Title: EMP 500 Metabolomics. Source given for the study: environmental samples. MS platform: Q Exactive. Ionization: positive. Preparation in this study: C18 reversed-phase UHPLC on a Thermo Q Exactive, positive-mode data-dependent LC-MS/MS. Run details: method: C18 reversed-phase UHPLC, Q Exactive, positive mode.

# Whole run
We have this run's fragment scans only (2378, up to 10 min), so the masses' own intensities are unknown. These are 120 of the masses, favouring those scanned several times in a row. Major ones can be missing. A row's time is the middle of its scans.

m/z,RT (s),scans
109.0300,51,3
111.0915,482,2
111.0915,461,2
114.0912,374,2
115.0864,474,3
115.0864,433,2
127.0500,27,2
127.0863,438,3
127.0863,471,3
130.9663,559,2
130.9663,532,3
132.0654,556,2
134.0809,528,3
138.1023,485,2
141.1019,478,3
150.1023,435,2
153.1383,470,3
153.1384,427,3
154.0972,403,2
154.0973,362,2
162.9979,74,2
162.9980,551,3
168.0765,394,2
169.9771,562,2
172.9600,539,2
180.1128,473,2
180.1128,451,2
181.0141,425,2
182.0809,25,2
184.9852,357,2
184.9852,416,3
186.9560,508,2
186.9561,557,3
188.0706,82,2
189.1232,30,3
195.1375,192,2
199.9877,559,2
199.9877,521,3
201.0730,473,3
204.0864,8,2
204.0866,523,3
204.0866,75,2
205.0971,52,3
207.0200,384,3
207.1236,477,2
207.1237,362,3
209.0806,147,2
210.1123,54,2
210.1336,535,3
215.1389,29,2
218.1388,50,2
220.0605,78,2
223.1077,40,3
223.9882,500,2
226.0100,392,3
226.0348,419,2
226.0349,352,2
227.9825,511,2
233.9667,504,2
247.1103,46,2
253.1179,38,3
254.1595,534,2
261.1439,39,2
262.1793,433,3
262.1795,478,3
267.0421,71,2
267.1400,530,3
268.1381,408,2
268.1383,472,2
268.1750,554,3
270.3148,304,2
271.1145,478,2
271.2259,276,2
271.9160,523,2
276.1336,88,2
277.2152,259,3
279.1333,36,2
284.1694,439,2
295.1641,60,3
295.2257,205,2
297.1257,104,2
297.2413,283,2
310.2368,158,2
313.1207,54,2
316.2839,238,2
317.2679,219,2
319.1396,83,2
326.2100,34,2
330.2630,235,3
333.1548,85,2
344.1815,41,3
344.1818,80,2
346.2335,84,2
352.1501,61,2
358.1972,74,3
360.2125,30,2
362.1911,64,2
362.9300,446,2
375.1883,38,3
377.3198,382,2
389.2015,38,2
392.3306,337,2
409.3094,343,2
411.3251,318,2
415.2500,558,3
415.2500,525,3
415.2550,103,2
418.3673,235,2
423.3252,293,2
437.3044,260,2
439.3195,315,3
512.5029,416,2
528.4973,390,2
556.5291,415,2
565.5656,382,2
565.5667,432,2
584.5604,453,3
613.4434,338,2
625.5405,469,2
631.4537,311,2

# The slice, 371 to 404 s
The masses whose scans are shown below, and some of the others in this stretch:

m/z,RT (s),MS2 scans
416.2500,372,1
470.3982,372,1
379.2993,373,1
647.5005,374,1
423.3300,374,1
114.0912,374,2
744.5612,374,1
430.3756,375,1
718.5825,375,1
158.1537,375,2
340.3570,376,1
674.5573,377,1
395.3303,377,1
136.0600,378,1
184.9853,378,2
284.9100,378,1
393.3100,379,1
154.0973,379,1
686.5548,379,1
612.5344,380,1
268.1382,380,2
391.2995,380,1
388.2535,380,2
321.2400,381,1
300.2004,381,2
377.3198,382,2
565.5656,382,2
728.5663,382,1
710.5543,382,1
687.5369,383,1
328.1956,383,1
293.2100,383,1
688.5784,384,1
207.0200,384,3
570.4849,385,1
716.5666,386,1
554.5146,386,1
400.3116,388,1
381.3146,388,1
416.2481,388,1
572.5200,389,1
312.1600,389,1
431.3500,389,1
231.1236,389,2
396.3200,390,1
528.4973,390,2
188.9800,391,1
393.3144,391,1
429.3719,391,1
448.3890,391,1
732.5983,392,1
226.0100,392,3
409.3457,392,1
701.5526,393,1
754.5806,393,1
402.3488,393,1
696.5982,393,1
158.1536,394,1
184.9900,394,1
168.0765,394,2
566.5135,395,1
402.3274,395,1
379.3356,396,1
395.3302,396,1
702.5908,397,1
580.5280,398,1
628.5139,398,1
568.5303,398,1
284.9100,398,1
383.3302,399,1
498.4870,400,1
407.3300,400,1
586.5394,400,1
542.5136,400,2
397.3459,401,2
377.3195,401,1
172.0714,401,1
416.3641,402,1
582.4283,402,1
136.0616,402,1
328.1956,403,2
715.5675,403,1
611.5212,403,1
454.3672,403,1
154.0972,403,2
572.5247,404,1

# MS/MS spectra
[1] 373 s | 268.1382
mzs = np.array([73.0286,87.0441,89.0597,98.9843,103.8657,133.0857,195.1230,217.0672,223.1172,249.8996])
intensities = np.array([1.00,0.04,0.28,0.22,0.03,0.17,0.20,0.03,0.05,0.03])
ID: Ion C10H22NO7+, likely [M+NH4]+ of C10H18O7; structure open. Class: Carboxylic acids and derivatives.
Possible structures for C10H18O7 [M+NH4]+ (probability):
  44% 2-[2-[2-(2-formyloxyethoxy)ethoxy]ethoxy]ethyl formate, O=COCCOCCOCCOCCOC=O
  6% O=CC(=O)OCCOCCOCCOCCO (in silico)
  50% other
Assigned peaks:
  m/z 223.1172 C9H19O6+ loss of CH3NO
  m/z 195.1230 C8H19O5+ loss of C2H3NO2
  m/z 133.0857 C6H13O3+
  m/z 89.0597 C4H9O2+
  m/z 73.0286 C3H5O2+

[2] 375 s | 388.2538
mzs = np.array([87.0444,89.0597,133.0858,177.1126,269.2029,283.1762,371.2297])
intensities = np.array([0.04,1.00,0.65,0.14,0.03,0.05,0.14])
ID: C16H34O9, seen as [M+NH4]+; assigned to Octaethylene glycol, OCCOCCOCCOCCOCCOCCOCCOCCO. Class: Organooxygen compounds.
Possible structures for C16H34O9 [M+NH4]+ (probability):
  90% Octaethylene glycol, OCCOCCOCCOCCOCCOCCOCCOCCO
  10% other
Assigned peaks:
  m/z 283.1762 C12H27O7+ (piece *OCCOCCOCCOCCOCCOCCO)
  m/z 177.1126 C8H17O4+ (piece *CCOCCOCCOCCO)
  m/z 133.0858 C6H13O3+ (piece *CCOCCOCCO)
  m/z 89.0597 C4H9O2+ (piece *CCOCCO)
  m/z 87.0444 C4H7O2+

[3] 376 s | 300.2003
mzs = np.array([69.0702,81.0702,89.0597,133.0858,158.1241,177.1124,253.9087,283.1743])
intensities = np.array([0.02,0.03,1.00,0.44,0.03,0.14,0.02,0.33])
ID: C12H26O7, seen as [M+NH4]+; assigned to Hexaethylene glycol, OCCOCCOCCOCCOCCOCCO. Class: Organooxygen compounds.
Possible structures for C12H26O7 [M+NH4]+ (probability):
  94% Hexaethylene glycol, OCCOCCOCCOCCOCCOCCO
  6% other
Assigned peaks:
  m/z 283.1743 C12H27O7+ loss of NH3
  m/z 133.0858 C6H13O3+ (piece *CCOCCOCCO)
  m/z 89.0597 C4H9O2+ (piece *CCOCCO)

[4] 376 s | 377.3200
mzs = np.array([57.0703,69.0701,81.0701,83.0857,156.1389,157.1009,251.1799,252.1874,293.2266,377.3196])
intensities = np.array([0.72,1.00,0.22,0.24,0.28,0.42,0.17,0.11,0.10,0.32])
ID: Ion formula C28H41+; adduct and structure open. Class: Steroids and steroid derivatives.
Assigned peaks:
  m/z 377.3196 precursor
  m/z 293.2266 C22H29+ loss of C6H12
  m/z 252.1874 C19H24+•
  m/z 251.1799 C19H23+
  m/z 157.1009 C12H13+
  m/z 83.0857 C6H11+
  m/z 81.0701 C6H9+
  m/z 69.0701 C5H9+
  m/z 57.0703 C4H9+

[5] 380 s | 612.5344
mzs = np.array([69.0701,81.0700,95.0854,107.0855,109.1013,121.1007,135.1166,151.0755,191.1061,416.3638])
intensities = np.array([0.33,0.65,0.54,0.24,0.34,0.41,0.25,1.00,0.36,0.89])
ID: Tentative composition C40H70NO3+.
Assigned peaks:
  m/z 416.3638 C28H48O2+•
  m/z 191.1061 C12H15O2+
  m/z 151.0755 C9H11O2+
  m/z 135.1166 C10H15+
  m/z 121.1007 C9H13+
  m/z 109.1013 C8H13+
  m/z 107.0855 C8H11+
  m/z 95.0854 C7H11+
  m/z 81.0700 C6H9+
  m/z 69.0701 C5H9+

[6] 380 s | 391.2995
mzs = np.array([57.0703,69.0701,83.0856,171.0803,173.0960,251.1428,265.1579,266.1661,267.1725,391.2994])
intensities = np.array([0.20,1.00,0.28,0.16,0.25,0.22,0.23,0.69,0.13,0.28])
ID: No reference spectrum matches. Ranked ion formulas (unconfirmed): C28H39O+, score 0.70. Assuming C28H39O+: assigned ions: 265.1579 C19H21O+, 251.1428 C18H19O+, 173.0960 C12H13O+, 171.0803 C12H11O+, 83.0856 C6H11+, 69.0701 C5H9+, 57.0703 C4H9+.

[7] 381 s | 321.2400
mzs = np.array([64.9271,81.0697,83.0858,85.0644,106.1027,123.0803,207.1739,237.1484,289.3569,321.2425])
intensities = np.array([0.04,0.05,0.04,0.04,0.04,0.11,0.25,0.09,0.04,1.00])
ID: Tentative composition C20H33O3+. A better scan would help confirm this.
Assigned peaks:
  m/z 321.2425 precursor
  m/z 237.1484 C14H21O3+ loss of C6H12
  m/z 207.1739 C14H23O+
  m/z 123.0803 C8H11O+
  m/z 85.0644 C5H9O+
  m/z 83.0858 C6H11+
  m/z 81.0697 C6H9+

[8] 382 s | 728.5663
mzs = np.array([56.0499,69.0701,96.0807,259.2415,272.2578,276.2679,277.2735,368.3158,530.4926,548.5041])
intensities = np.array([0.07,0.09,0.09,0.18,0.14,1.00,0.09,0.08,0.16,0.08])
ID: [M+H]+ of HexCer 35:2;O3, C41H77NO9.
Assigned peaks:
  m/z 548.5041 C35H66NO3+
  m/z 530.4926 C35H64NO2+
  m/z 368.3158 C22H42NO3+
  m/z 276.2679 C19H34N+
  m/z 272.2578 C16H34NO2+
  m/z 259.2415 C19H31+
  m/z 96.0807 C6H10N+
  m/z 69.0701 C5H9+
  m/z 56.0499 C3H6N+

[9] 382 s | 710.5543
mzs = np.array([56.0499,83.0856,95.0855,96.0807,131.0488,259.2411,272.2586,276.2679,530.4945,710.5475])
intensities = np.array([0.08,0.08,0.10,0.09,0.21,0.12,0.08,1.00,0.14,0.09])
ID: Ion formula C41H76NO8+; adduct and structure open. Class: Sphingolipids.
Assigned peaks:
  m/z 530.4945 C35H64NO2+
  m/z 276.2679 C19H34N+
  m/z 272.2586 C16H34NO2+
  m/z 259.2411 C19H31+
  m/z 131.0488 C9H7O+
  m/z 96.0807 C6H10N+
  m/z 95.0855 C7H11+
  m/z 83.0856 C6H11+
  m/z 56.0499 C3H6N+

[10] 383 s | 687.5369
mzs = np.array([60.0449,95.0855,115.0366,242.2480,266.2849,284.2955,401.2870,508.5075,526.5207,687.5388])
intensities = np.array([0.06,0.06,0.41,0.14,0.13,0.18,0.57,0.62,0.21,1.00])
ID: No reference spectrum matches. No formula scored well. Fragments with one fitting formula: 95.0855 C7H11+, 60.0449 C2H6NO+.

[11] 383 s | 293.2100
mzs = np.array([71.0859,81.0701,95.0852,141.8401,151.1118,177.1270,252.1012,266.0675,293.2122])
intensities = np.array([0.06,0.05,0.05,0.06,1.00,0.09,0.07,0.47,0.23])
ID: Ion formula C18H29O3+; adduct and structure open.
Assigned peaks:
  m/z 293.2122 precursor
  m/z 177.1270 C12H17O+
  m/z 151.1118 C10H15O+
  m/z 95.0852 C7H11+
  m/z 81.0701 C6H9+
  m/z 71.0859 C5H11+

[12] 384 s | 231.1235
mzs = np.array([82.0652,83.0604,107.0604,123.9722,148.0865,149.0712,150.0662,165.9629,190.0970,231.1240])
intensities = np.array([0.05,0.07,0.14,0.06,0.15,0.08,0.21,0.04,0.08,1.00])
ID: Ion formula C12H15N4O+; adduct and structure open.
Assigned peaks:
  m/z 231.1240 precursor
  m/z 190.0970 C10H12N3O+ loss of C2H3N
  m/z 150.0662 C7H8N3O+ loss of C5H7N
  m/z 149.0712 C8H9N2O+ loss of C4H6N2
  m/z 148.0865 C8H10N3+ loss of C4H5NO
  m/z 107.0604 C6H7N2+
  m/z 83.0604 C4H7N2+
  m/z 82.0652 C5H8N+

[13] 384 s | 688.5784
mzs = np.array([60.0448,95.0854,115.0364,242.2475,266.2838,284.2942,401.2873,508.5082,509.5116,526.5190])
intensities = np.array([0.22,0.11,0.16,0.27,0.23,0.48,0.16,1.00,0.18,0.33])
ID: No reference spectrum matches. No formula scored well. Fragments with one fitting formula: 95.0854 C7H11+, 60.0448 C2H6NO+.

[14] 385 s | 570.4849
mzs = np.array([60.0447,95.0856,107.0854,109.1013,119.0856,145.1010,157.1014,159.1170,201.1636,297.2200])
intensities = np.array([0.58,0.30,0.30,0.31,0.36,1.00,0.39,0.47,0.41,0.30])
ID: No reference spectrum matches. Ranked ion formulas (unconfirmed): C37H64NO3+, score 0.44. Fragments with one fitting formula: 159.1170 C12H15+, 157.1014 C12H13+, 145.1010 C11H13+, 119.0856 C9H11+, 109.1013 C8H13+, 107.0854 C8H11+, 95.0856 C7H11+, 60.0447 C2H6NO+.

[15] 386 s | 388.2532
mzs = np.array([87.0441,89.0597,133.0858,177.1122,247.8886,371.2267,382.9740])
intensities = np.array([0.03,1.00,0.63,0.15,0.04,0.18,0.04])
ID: C16H34O9, seen as [M+NH4]+; assigned to Octaethylene glycol, OCCOCCOCCOCCOCCOCCOCCOCCO. Class: Organooxygen compounds.
Possible structures for C16H34O9 [M+NH4]+ (probability):
  90% Octaethylene glycol, OCCOCCOCCOCCOCCOCCOCCOCCO
  10% other
Assigned peaks:
  m/z 371.2267 C16H35O9+ loss of NH3
  m/z 177.1122 C8H17O4+ (piece *CCOCCOCCOCCO)
  m/z 133.0858 C6H13O3+ (piece *CCOCCOCCO)
  m/z 89.0597 C4H9O2+ (piece *CCOCCO)

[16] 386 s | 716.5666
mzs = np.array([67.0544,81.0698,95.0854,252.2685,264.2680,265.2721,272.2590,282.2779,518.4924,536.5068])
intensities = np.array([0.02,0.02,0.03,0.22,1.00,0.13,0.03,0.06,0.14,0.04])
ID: Likely the lipid HexCer 34:1;O3 (C40H77NO9, [M+H]+).
Assigned peaks:
  m/z 518.4924 C34H64NO2+
  m/z 282.2779 C18H36NO+
  m/z 264.2680 C18H34N+
  m/z 252.2685 C17H34N+

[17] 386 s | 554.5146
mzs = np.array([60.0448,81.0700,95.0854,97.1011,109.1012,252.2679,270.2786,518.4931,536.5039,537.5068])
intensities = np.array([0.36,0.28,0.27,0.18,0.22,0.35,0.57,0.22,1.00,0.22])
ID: Ion formula C34H68NO4+; adduct and structure open.
Assigned peaks:
  m/z 536.5039 C34H66NO3+ loss of H2O
  m/z 518.4931 C34H64NO2+ loss of 2 H2O
  m/z 270.2786 C17H36NO+
  m/z 252.2679 C17H34N+
  m/z 109.1012 C8H13+
  m/z 97.1011 C7H13+
  m/z 95.0854 C7H11+
  m/z 81.0700 C6H9+
  m/z 60.0448 C2H6NO+

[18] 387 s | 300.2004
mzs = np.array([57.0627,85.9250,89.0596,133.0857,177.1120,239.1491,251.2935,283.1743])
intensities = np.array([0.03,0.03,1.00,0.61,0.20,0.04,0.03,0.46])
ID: C12H26O7, seen as [M+NH4]+; assigned to Hexaethylene glycol, OCCOCCOCCOCCOCCOCCO. Class: Organooxygen compounds.
Possible structures for C12H26O7 [M+NH4]+ (probability):
  94% Hexaethylene glycol, OCCOCCOCCOCCOCCOCCO
  6% other
Assigned peaks:
  m/z 283.1743 C12H27O7+ loss of NH3
  m/z 133.0857 C6H13O3+ (piece *CCOCCOCCO)
  m/z 89.0596 C4H9O2+ (piece *CCOCCO)

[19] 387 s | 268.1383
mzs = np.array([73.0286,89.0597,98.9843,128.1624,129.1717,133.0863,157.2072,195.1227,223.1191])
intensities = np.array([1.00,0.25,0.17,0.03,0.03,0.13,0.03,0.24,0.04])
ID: Ion C10H22NO7+, likely [M+NH4]+ of C10H18O7; structure open. Class: Carboxylic acids and derivatives.
Possible structures for C10H18O7 [M+NH4]+ (probability):
  44% 2-[2-[2-(2-formyloxyethoxy)ethoxy]ethoxy]ethyl formate, O=COCCOCCOCCOCCOC=O
  6% O=CC(=O)OCCOCCOCCOCCO (in silico)
  50% other
Assigned peaks:
  m/z 195.1227 C8H19O5+ loss of C2H3NO2
  m/z 133.0863 C6H13O3+
  m/z 89.0597 C4H9O2+
  m/z 73.0286 C3H5O2+

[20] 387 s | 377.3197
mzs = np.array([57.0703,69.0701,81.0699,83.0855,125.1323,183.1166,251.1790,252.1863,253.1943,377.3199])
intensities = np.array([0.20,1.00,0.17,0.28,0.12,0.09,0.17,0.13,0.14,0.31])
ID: Ion formula C28H41+; adduct and structure open. Class: Steroids and steroid derivatives.
Assigned peaks:
  m/z 377.3199 precursor
  m/z 253.1943 C19H25+
  m/z 252.1863 C19H24+•
  m/z 251.1790 C19H23+
  m/z 183.1166 C14H15+
  m/z 125.1323 C9H17+
  m/z 83.0855 C6H11+
  m/z 81.0699 C6H9+
  m/z 69.0701 C5H9+
  m/z 57.0703 C4H9+

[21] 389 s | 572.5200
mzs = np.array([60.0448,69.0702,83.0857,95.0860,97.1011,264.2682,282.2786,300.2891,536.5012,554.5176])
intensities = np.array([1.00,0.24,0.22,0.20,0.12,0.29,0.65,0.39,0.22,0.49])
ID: Ion C34H70NO5+, likely [M+H]+ of C34H69NO5; structure open. Class: Sphingolipids.
Assigned peaks:
  m/z 536.5012 C34H66NO3+ loss of 2 H2O
  m/z 300.2891 C18H38NO2+
  m/z 282.2786 C18H36NO+
  m/z 264.2682 C18H34N+
  m/z 97.1011 C7H13+
  m/z 95.0860 C7H11+
  m/z 83.0857 C6H11+
  m/z 69.0702 C5H9+
  m/z 60.0448 C2H6NO+

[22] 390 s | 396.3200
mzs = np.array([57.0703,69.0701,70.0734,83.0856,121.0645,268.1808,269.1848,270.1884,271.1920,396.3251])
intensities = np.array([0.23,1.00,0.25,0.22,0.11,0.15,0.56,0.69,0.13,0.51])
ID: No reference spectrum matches. No formula scored well. Fragments with one fitting formula: 83.0856 C6H11+, 69.0701 C5H9+, 57.0703 C4H9+.

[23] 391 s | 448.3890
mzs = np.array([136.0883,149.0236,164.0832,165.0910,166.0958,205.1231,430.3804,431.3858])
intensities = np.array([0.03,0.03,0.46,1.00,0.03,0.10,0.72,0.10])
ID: C27H50N3O2+ fits the precursor's mass; [M+H]+ of C27H49N3O2. Structure not assigned.
Assigned peaks:
  m/z 430.3804 C27H48N3O+ loss of H2O
  m/z 205.1231 C13H17O2+
  m/z 165.0910 C10H13O2+
  m/z 164.0832 C10H12O2+•

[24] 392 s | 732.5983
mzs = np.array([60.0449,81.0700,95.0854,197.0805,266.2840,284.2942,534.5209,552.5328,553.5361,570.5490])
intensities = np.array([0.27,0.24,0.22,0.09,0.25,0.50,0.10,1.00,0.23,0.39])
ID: [M+H]+ of HexCer 35:0;O3, C41H81NO9.
Assigned peaks:
  m/z 552.5328 C35H70NO3+
  m/z 534.5209 C35H68NO2+
  m/z 284.2942 C18H38NO+
  m/z 266.2840 C18H36N+
  m/z 197.0805 C10H13O4+
  m/z 95.0854 C7H11+
  m/z 81.0700 C6H9+
  m/z 60.0449 C2H6NO+

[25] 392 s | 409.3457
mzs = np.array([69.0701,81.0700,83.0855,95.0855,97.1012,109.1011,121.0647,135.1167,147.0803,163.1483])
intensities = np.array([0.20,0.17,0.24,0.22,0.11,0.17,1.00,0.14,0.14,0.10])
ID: [M+H]+ of C29H44O; best candidate, uncertain: CCC(C=CC(C)C1CCC2C3CCC4=CC(=O)C=CC4(C)C3CCC12C)C(C)C. Class: Steroids and steroid derivatives.
Possible structures for C29H44O [M+H]+ (probability):
  55% CCC(C=CC(C)C1CCC2C3CCC4=CC(=O)C=CC4(C)C3CCC12C)C(C)C
  6% CCC(C=CC(C)C1CCC2C3CC(=O)C4=CC=CCC4(C)C3CCC12C)C(C)C
  5% CCC(C=CC(C)C1CCC2C3CCC4=CC=CC(=O)C4(C)C3CCC12C)C(C)C
  34% other
Assigned peaks:
  m/z 163.1483 C12H19+
  m/z 147.0803 C10H11O+
  m/z 135.1167 C10H15+
  m/z 121.0647 C8H9O+
  m/z 109.1011 C8H13+
  m/z 97.1012 C7H13+
  m/z 95.0855 C7H11+
  m/z 83.0855 C6H11+
  m/z 81.0700 C6H9+
  m/z 69.0701 C5H9+

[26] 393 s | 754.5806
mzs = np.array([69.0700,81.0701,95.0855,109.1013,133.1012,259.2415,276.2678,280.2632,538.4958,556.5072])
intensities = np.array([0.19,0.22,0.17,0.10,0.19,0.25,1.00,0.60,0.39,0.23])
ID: Appears at about the same time as scan 24, and the two masses fit one molecule, C41H81NO9, as [M+H]+ there and [M+Na]+ here. Likely the lipid HexCer 35:0;O3 (C41H81NO9, [M+Na]+). This ion alone may not settle the call.
Assigned peaks:
  m/z 556.5072 C35H67NNaO2+
  m/z 280.2632 C18H34NO+
  m/z 276.2678 C19H34N+
  m/z 259.2415 C19H31+
  m/z 133.1012 C10H13+
  m/z 109.1013 C8H13+
  m/z 95.0855 C7H11+
  m/z 81.0701 C6H9+
  m/z 69.0700 C5H9+

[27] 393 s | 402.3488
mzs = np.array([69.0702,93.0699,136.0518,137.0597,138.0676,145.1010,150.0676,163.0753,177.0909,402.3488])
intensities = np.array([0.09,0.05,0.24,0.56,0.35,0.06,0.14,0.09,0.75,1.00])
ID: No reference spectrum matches. Ranked ion formulas (unconfirmed): C23H49NO2P+, score 0.13. Fragments with one fitting formula: 145.1010 C11H13+, 93.0699 C7H9+, 69.0702 C5H9+.

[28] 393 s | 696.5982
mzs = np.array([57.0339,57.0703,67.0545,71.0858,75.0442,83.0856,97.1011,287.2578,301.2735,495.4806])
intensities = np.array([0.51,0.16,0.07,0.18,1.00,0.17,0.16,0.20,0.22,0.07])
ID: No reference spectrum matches. No formula scored well. Fragments with one fitting formula: 97.1011 C7H13+, 83.0856 C6H11+, 75.0442 C3H7O2+, 71.0858 C5H11+, 67.0545 C5H7+, 57.0703 C4H9+, 57.0339 C3H5O+.

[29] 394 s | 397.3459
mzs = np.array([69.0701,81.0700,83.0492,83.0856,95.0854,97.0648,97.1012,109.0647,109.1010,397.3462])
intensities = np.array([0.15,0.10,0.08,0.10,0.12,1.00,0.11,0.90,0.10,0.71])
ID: Ion C28H45O+, likely [M+H]+ of C28H44O; structure open. Class: Steroids and steroid derivatives.
Assigned peaks:
  m/z 397.3462 precursor
  m/z 109.1010 C8H13+
  m/z 109.0647 C7H9O+
  m/z 97.1012 C7H13+
  m/z 97.0648 C6H9O+
  m/z 95.0854 C7H11+
  m/z 83.0856 C6H11+
  m/z 83.0492 C5H7O+
  m/z 81.0700 C6H9+
  m/z 69.0701 C5H9+

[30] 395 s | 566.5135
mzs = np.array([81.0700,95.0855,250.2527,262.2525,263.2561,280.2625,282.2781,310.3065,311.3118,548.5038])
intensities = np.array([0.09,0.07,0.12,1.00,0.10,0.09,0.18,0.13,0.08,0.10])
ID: Ion C35H68NO4+, likely [M+H]+ of C35H67NO4; structure open. Class: Fatty Acyls.
Assigned peaks:
  m/z 548.5038 C35H66NO3+ loss of H2O
  m/z 282.2781 C18H36NO+
  m/z 280.2625 C18H34NO+
  m/z 262.2525 C18H32N+
  m/z 250.2527 C17H32N+
  m/z 95.0855 C7H11+
  m/z 81.0700 C6H9+

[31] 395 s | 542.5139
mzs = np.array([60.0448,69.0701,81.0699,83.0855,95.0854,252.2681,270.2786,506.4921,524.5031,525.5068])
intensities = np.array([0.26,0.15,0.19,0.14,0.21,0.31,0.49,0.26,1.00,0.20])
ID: Ion C33H68NO4+, likely [M+H]+ of C33H67NO4; structure open. Class: Sphingolipids.
Assigned peaks:
  m/z 524.5031 C33H66NO3+ loss of H2O
  m/z 506.4921 C33H64NO2+ loss of 2 H2O
  m/z 270.2786 C17H36NO+
  m/z 252.2681 C17H34N+
  m/z 95.0854 C7H11+
  m/z 83.0855 C6H11+
  m/z 81.0699 C6H9+
  m/z 69.0701 C5H9+
  m/z 60.0448 C2H6NO+

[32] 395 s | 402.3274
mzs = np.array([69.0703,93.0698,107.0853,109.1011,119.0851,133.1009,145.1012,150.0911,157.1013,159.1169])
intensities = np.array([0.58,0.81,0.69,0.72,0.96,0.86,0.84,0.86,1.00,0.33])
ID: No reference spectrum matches. No formula scored well. Fragments with one fitting formula: 159.1169 C12H15+, 157.1013 C12H13+, 145.1012 C11H13+, 133.1009 C10H13+, 119.0851 C9H11+, 109.1011 C8H13+, 107.0853 C8H11+, 93.0698 C7H9+, 69.0703 C5H9+.

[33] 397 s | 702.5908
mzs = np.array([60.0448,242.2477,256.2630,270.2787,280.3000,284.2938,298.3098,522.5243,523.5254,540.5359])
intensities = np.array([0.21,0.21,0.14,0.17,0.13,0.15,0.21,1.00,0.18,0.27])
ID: Tentatively the lipid HexCer 34:0;O2 (C40H79NO8, [M+H]+).
Assigned peaks:
  m/z 540.5359 C34H70NO3+
  m/z 522.5243 C34H68NO2+
  m/z 298.3098 C19H40NO+
  m/z 284.2938 C18H38NO+
  m/z 280.3000 C19H38N+
  m/z 270.2787 C17H36NO+
  m/z 256.2630 C16H34NO+
  m/z 242.2477 C15H32NO+
  m/z 60.0448 C2H6NO+

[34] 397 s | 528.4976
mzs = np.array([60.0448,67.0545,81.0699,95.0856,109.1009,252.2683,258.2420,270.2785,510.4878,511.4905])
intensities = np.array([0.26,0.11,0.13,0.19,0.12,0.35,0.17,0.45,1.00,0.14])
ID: Ion C32H66NO4+, likely [M+H]+ of C32H65NO4; structure open. Class: Sphingolipids.
Assigned peaks:
  m/z 510.4878 C32H64NO3+ loss of H2O
  m/z 270.2785 C17H36NO+
  m/z 258.2420 C15H32NO2+
  m/z 252.2683 C17H34N+
  m/z 109.1009 C8H13+
  m/z 95.0856 C7H11+
  m/z 81.0699 C6H9+
  m/z 67.0545 C5H7+
  m/z 60.0448 C2H6NO+

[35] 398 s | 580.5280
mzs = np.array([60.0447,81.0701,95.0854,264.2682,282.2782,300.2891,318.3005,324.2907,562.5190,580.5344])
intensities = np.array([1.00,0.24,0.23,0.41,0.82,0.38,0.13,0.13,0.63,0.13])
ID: Tentatively the lipid Cer 36:2;O3 (C36H69NO4, [M+H]+).
Assigned peaks:
  m/z 580.5344 precursor
  m/z 562.5190 C36H68NO3+ loss of H2O
  m/z 324.2907 C20H38NO2+
  m/z 318.3005 C18H40NO3+
  m/z 300.2891 C18H38NO2+
  m/z 282.2782 C18H36NO+
  m/z 264.2682 C18H34N+
  m/z 95.0854 C7H11+
  m/z 81.0701 C6H9+
  m/z 60.0447 C2H6NO+

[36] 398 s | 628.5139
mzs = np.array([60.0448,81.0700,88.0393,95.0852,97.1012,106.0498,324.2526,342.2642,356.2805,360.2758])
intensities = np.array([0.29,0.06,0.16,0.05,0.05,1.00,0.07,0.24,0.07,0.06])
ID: Tentative composition C36H70NO7+.
Assigned peaks:
  m/z 360.2758 C19H38NO5+
  m/z 356.2805 C20H38NO4+
  m/z 342.2642 C19H36NO4+
  m/z 324.2526 C19H34NO3+
  m/z 97.1012 C7H13+
  m/z 95.0852 C7H11+
  m/z 81.0700 C6H9+

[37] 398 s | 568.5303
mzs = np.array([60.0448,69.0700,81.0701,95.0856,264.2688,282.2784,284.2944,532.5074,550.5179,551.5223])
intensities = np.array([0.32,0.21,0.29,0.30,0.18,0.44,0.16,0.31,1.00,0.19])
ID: Ion formula C35H70NO4+; adduct and structure open.
Assigned peaks:
  m/z 550.5179 C35H68NO3+ loss of H2O
  m/z 532.5074 C35H66NO2+ loss of 2 H2O
  m/z 284.2944 C18H38NO+
  m/z 282.2784 C18H36NO+
  m/z 264.2688 C18H34N+
  m/z 95.0856 C7H11+
  m/z 81.0701 C6H9+
  m/z 69.0700 C5H9+
  m/z 60.0448 C2H6NO+

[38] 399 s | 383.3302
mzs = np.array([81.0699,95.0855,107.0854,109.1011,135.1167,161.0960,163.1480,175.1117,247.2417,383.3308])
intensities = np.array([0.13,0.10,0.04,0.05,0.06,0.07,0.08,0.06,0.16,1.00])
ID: Ion C27H43O+, likely [M+H]+ of C27H42O; structure open. Class: Steroids and steroid derivatives.
Possible structures for C27H42O [M+H]+ (probability):
  20% 3,5-cholestadien-7-one, CC(C)CCCC(C)C1CCC2C3C(=O)C=C4C=CCCC4(C)C3CCC12C
  18% CC(C)CCCC(C)C1CCC2C3=CC=C4CC(=O)CCC4(C)C3CCC21C
  62% other
Assigned peaks:
  m/z 383.3308 precursor
  m/z 247.2417 C18H31+
  m/z 175.1117 C12H15O+
  m/z 163.1480 C12H19+
  m/z 161.0960 C11H13O+
  m/z 135.1167 C10H15+
  m/z 109.1011 C8H13+
  m/z 107.0854 C8H11+
  m/z 95.0855 C7H11+
  m/z 81.0699 C6H9+

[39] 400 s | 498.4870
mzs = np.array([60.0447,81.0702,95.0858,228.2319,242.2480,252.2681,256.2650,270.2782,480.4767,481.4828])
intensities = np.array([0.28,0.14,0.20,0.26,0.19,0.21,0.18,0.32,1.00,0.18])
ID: Ion C31H64NO3+, likely [M+H]+ of C31H63NO3; structure open. Class: Sphingolipids.
Assigned peaks:
  m/z 480.4767 C31H62NO2+ loss of H2O
  m/z 270.2782 C17H36NO+
  m/z 252.2681 C17H34N+
  m/z 242.2480 C15H32NO+
  m/z 228.2319 C14H30NO+
  m/z 95.0858 C7H11+
  m/z 81.0702 C6H9+
  m/z 60.0447 C2H6NO+

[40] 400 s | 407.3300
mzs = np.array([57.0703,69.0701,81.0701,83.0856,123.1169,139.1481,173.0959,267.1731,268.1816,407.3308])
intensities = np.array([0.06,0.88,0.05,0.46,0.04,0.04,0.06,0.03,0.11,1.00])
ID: Tentative composition C29H43O+.
Possible structures (probability):
  40% CC(=CC(C)C1CCC2=C3C=CC4=CC(=O)CCC4(C)C3CCC21C)C(C)C(C)C as [M+H]+
  5% stigmasta-4,6,8(14),22-tetraen-3-one, CCC(C=CC(C)C1CCC2=C3C=CC4=CC(=O)CCC4(C)C3CCC21C)C(C)C as [M+H]+
  4% COC1C=C2C(=CCC3(C)C2CCC3C(C)C=CC(C)C(C)C)C2(C)CCC(O)CC12O as [M+H-2H2O]+
  51% other
Assigned peaks:
  m/z 407.3308 precursor
  m/z 268.1816 C19H24O+•
  m/z 173.0959 C12H13O+
  m/z 139.1481 C10H19+
  m/z 123.1169 C9H15+
  m/z 83.0856 C6H11+
  m/z 81.0701 C6H9+
  m/z 69.0701 C5H9+
  m/z 57.0703 C4H9+

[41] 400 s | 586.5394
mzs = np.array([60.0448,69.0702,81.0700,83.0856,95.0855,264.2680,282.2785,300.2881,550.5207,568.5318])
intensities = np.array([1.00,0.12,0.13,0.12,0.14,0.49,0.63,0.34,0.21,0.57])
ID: Likely the lipid Cer 35:0;O4 (C35H71NO5, [M+H]+).
Assigned peaks:
  m/z 568.5318 C35H70NO4+ loss of H2O
  m/z 550.5207 C35H68NO3+ loss of 2 H2O
  m/z 300.2881 C18H38NO2+
  m/z 282.2785 C18H36NO+
  m/z 264.2680 C18H34N+
  m/z 95.0855 C7H11+
  m/z 83.0856 C6H11+
  m/z 81.0700 C6H9+
  m/z 69.0702 C5H9+
  m/z 60.0448 C2H6NO+

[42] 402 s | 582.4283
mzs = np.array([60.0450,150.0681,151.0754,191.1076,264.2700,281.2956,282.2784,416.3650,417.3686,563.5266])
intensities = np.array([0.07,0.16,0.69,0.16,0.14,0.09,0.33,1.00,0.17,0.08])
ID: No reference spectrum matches. No formula scored well. Fragments with one fitting formula: 60.0450 C2H6NO+.

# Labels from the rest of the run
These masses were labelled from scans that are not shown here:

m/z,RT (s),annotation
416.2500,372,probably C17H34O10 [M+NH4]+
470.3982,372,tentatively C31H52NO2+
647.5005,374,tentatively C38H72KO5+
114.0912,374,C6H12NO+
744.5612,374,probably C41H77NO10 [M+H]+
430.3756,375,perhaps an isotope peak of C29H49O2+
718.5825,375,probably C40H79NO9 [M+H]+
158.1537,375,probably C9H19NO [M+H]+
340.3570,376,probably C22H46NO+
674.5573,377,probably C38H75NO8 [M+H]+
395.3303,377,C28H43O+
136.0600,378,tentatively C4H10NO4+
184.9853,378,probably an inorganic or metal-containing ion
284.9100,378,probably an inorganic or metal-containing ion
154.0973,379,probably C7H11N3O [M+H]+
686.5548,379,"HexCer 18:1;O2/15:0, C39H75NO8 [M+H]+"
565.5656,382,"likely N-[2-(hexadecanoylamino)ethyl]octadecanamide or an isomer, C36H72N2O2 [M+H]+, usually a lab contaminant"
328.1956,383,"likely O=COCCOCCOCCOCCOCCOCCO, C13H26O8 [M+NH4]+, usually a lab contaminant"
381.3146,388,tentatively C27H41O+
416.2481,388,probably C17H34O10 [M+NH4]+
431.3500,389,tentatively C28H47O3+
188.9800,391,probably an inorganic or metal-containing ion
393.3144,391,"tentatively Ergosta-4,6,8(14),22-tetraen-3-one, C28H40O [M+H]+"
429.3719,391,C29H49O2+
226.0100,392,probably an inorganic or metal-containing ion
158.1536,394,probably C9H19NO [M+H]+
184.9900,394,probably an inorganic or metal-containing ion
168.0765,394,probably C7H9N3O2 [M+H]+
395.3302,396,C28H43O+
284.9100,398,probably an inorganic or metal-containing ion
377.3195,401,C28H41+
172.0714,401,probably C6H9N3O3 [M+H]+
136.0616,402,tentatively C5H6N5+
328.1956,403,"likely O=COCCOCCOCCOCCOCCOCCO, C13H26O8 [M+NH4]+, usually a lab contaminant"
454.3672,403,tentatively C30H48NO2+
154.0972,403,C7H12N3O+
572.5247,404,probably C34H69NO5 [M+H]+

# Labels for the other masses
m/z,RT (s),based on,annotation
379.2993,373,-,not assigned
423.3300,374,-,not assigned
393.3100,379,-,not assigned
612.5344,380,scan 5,tentatively C40H70NO3+
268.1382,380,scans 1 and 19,probably C10H18O7 [M+NH4]+
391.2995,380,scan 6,not assigned
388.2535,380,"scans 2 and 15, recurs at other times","Octaethylene glycol, C16H34O9 [M+NH4]+, usually a lab contaminant (perhaps background, or a peak's tail)"
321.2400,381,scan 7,tentatively C20H33O3+
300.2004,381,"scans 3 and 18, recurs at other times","Hexaethylene glycol, C12H26O7 [M+NH4]+, usually a lab contaminant (perhaps background, or a peak's tail)"
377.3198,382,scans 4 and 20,C28H41+
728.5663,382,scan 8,"HexCer 35:2;O3, C41H77NO9 [M+H]+"
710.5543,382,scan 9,C41H76NO8+
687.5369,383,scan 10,not assigned
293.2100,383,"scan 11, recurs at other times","C18H29O3+ (perhaps background, or a peak's tail)"
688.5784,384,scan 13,not assigned
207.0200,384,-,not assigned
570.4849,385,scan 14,not assigned
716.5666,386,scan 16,"likely HexCer 34:1;O3, C40H77NO9 [M+H]+"
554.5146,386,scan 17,C34H68NO4+
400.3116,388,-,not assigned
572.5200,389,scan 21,probably C34H69NO5 [M+H]+
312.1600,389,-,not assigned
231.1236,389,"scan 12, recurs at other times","C12H15N4O+ (perhaps background, or a peak's tail)"
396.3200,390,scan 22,not assigned
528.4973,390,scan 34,probably C32H65NO4 [M+H]+
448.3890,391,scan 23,probably C27H49N3O2 [M+H]+
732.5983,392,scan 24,"HexCer 35:0;O3, C41H81NO9 [M+H]+"
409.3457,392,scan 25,"tentatively CCC(C=CC(C)C1CCC2C3CCC4=CC(=O)C=CC4(C)C3CCC12C)C(C)C, C29H44O [M+H]+"
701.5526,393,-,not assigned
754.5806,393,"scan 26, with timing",probably [M+Na]+ of the molecule that gives 732.5983 (HexCer 35:0;O3)
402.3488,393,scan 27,not assigned
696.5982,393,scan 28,not assigned
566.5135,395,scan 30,probably C35H67NO4 [M+H]+
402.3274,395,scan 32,not assigned
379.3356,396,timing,probably [M+H-H2O]+ of the molecule that gives 397.3459 (C28H44O)
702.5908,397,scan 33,"tentatively HexCer 34:0;O2, C40H79NO8 [M+H]+"
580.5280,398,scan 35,"tentatively Cer 36:2;O3, C36H69NO4 [M+H]+"
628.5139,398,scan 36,tentatively C36H70NO7+
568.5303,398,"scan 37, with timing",probably [M+H-H2O]+ of the molecule that gives 586.5394 (likely Cer 35:0;O4)
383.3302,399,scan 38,probably C27H42O [M+H]+
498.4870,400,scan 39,probably C31H63NO3 [M+H]+
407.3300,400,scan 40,tentatively C29H43O+
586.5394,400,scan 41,"likely Cer 35:0;O4, C35H71NO5 [M+H]+"
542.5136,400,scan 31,probably C33H67NO4 [M+H]+
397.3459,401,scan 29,probably C28H44O [M+H]+
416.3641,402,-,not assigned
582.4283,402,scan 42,not assigned
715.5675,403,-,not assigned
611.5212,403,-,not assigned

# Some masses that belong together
- At 392 s, 2 masses probably come from one molecule, HexCer 35:0;O3 (C41H81NO9): 732.5983 [M+H]+ and 754.5806 [M+Na]+.
- At 400 s, 2 masses probably come from one molecule, likely Cer 35:0;O4 (C35H71NO5): 586.5394 [M+H]+ and 568.5303 [M+H-H2O]+.
- At 401 s, 2 masses probably come from one molecule, C28H44O: 397.3459 [M+H]+ and 379.3356 [M+H-H2O]+.